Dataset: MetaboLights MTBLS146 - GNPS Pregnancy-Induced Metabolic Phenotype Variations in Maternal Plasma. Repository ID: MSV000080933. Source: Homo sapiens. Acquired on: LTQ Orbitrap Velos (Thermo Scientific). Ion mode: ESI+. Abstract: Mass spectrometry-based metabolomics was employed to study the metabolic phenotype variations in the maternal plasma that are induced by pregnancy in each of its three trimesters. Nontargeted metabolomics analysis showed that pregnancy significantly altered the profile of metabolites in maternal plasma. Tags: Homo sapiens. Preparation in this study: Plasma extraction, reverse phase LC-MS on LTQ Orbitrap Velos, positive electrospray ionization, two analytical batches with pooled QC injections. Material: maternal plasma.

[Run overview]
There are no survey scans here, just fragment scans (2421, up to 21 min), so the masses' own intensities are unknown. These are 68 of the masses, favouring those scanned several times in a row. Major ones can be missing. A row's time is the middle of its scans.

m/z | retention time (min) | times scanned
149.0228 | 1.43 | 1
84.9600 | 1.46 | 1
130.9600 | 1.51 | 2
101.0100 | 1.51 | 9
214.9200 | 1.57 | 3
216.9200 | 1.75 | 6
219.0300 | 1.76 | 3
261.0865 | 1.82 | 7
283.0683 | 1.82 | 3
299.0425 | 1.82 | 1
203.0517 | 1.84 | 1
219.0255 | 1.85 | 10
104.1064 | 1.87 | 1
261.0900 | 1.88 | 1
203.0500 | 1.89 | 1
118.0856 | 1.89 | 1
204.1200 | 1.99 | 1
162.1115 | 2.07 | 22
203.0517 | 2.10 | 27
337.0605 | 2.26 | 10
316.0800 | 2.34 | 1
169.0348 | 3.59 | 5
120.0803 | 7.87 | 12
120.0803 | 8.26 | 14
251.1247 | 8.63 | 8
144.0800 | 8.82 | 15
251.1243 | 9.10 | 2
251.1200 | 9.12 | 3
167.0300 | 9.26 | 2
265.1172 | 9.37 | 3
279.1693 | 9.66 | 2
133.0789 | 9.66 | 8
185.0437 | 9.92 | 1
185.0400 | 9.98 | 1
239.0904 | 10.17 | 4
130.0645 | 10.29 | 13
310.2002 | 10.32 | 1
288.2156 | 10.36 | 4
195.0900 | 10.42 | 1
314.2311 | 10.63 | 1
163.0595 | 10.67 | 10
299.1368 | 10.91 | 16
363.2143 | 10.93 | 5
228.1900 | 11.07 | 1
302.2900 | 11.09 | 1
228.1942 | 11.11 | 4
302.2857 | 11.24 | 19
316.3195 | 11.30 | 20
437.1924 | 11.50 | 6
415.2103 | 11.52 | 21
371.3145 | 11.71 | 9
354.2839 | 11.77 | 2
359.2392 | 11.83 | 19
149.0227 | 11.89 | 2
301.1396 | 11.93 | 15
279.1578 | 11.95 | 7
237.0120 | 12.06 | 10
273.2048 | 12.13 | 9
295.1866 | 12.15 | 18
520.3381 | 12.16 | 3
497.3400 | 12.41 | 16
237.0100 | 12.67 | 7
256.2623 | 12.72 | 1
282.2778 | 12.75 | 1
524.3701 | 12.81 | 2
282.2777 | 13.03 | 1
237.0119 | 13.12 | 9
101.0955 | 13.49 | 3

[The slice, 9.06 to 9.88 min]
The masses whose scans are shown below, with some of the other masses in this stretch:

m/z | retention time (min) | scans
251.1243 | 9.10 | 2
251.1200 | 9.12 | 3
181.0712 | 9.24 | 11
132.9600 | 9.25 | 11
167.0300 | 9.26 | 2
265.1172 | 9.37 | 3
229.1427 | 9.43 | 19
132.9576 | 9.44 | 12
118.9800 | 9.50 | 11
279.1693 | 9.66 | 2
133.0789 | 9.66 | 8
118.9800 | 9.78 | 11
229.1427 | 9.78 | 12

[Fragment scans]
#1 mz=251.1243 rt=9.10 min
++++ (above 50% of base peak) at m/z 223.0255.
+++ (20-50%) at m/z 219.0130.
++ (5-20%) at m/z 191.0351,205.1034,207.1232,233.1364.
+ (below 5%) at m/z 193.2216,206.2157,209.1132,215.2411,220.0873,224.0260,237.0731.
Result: Tentative composition C12H20NaO4+. Another ion of the same compound would help confirm this. Some main peaks are unassigned, so the spectrum may be mixed.

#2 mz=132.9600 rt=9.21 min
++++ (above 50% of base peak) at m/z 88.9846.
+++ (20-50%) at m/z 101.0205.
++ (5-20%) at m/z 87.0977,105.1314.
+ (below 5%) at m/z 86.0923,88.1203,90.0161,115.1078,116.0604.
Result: Likely inorganic or metal-containing ion. A better scan would help confirm this. Estimated probability 0.78.

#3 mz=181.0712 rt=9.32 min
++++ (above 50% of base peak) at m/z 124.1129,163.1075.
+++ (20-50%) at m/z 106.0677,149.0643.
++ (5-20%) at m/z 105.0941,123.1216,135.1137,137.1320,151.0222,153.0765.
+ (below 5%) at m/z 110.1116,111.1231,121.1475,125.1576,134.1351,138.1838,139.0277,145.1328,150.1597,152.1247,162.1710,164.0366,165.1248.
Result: Tentative composition C7H9N4O2+. A better scan would help confirm this. Some main peaks are unassigned, so the spectrum may be mixed.

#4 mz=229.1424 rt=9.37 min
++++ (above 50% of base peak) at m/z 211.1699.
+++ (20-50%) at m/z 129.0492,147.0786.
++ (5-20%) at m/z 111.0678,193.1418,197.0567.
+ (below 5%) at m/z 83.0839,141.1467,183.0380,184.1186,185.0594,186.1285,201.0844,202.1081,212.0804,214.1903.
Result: Tentative composition C12H21O4+. A better scan would help confirm this. Some main peaks are unassigned, so the spectrum may be mixed.

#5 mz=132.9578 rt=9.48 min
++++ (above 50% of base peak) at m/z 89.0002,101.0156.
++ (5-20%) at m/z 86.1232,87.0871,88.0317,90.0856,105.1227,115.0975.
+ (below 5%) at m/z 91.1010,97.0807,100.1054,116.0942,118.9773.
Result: Likely inorganic or metal-containing ion. A better scan would help confirm this. Estimated probability 0.61.

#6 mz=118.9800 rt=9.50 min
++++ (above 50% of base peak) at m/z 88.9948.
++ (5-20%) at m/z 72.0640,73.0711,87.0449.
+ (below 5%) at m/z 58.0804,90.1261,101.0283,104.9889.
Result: Likely inorganic or metal-containing ion. A better scan would help confirm this. Estimated probability 0.78.

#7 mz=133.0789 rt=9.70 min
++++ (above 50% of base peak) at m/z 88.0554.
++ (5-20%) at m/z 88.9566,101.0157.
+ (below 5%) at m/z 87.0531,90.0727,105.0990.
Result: Tentative composition C5H13N2S+. A better scan would help confirm this. Some main peaks are unassigned, so the spectrum may be mixed.

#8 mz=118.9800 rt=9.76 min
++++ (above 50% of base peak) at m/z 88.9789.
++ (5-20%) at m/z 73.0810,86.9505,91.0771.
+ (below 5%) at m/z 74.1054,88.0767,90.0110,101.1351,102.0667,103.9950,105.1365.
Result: Likely inorganic or metal-containing ion. A better scan would help confirm this. Estimated probability 0.78.

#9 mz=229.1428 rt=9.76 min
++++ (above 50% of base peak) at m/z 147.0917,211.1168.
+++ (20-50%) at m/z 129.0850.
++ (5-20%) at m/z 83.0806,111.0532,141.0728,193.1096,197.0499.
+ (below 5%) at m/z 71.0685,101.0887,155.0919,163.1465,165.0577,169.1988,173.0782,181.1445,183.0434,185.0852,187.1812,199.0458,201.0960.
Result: Tentative composition C12H21O4+. A better scan would help confirm this. Some main peaks are unassigned, so the spectrum may be mixed.

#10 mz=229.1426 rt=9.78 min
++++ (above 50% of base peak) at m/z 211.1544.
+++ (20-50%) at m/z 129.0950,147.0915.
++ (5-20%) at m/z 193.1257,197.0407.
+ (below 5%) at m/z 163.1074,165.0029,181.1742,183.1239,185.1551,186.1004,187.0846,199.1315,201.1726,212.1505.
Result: Tentative composition C12H21O4+. A better scan would help confirm this. Some main peaks are unassigned, so the spectrum may be mixed.

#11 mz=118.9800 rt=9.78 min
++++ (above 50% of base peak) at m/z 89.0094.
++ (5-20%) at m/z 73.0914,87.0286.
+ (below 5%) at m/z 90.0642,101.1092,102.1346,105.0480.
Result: Likely inorganic or metal-containing ion. A better scan would help confirm this. Estimated probability 0.78.

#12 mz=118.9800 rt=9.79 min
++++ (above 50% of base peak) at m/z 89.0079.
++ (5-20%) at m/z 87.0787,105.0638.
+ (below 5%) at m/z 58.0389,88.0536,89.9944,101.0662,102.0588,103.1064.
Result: Likely inorganic or metal-containing ion. A better scan would help confirm this. Estimated probability 0.78.

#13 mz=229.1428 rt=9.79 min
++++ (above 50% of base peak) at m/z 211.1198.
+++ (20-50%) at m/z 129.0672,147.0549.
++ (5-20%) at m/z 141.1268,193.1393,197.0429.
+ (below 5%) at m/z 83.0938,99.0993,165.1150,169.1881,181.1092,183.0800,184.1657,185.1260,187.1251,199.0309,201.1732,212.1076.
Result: Ion formula C12H21O4+; adduct and structure open. A better scan would help confirm this. Some main peaks are unassigned, so the spectrum may be mixed.

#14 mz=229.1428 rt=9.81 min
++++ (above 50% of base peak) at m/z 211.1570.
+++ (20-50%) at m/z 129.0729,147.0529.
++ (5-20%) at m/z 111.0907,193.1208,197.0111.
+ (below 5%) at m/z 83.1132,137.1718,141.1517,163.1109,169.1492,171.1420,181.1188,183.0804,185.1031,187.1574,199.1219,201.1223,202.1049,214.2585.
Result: Ion formula C12H21O4+; adduct and structure open. A better scan would help confirm this. Some main peaks are unassigned, so the spectrum may be mixed.

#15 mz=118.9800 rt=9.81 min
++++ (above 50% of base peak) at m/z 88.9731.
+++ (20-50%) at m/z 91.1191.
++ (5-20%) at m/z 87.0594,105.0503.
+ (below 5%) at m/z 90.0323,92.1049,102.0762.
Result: Likely inorganic or metal-containing ion. A better scan would help confirm this. Estimated probability 0.78.

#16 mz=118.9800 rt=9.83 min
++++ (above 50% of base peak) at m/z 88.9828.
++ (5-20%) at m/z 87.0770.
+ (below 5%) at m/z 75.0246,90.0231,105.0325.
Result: Likely inorganic or metal-containing ion. A better scan would help confirm this. Estimated probability 0.78.

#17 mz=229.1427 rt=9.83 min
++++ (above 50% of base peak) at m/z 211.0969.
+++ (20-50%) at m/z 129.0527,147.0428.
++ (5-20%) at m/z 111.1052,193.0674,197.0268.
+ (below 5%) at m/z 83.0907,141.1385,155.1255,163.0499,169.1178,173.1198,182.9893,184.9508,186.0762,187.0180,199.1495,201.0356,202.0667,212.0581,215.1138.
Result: Tentative composition C12H21O4+. A better scan would help confirm this. Some main peaks are unassigned, so the spectrum may be mixed.

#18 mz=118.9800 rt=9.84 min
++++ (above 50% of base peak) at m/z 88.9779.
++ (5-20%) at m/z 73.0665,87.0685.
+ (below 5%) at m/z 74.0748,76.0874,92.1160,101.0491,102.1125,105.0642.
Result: Likely inorganic or metal-containing ion. A better scan would help confirm this. Estimated probability 0.78.

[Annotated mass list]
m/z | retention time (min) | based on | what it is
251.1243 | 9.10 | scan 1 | tentatively C12H20NaO4+ (the spectrum may be mixed)
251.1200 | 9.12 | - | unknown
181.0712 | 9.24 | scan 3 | tentatively C7H9N4O2+ (the spectrum may be mixed)
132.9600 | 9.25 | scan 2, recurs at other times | probably an inorganic or metal-containing ion (perhaps background, or a peak's tail)
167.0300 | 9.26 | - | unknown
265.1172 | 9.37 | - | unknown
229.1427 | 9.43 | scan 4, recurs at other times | tentatively C12H21O4+ (the spectrum may be mixed) (perhaps background, or a peak's tail)
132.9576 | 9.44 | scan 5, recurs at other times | probably an inorganic or metal-containing ion (perhaps background, or a peak's tail)
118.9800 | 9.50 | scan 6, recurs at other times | probably an inorganic or metal-containing ion (perhaps background, or a peak's tail)
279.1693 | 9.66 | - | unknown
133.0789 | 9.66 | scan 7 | tentatively C5H13N2S+ (the spectrum may be mixed)
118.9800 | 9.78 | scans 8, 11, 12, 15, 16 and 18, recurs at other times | probably an inorganic or metal-containing ion (perhaps background, or a peak's tail)
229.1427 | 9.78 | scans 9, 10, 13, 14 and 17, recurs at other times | tentatively C12H21O4+ (the spectrum may be mixed) (perhaps background, or a peak's tail)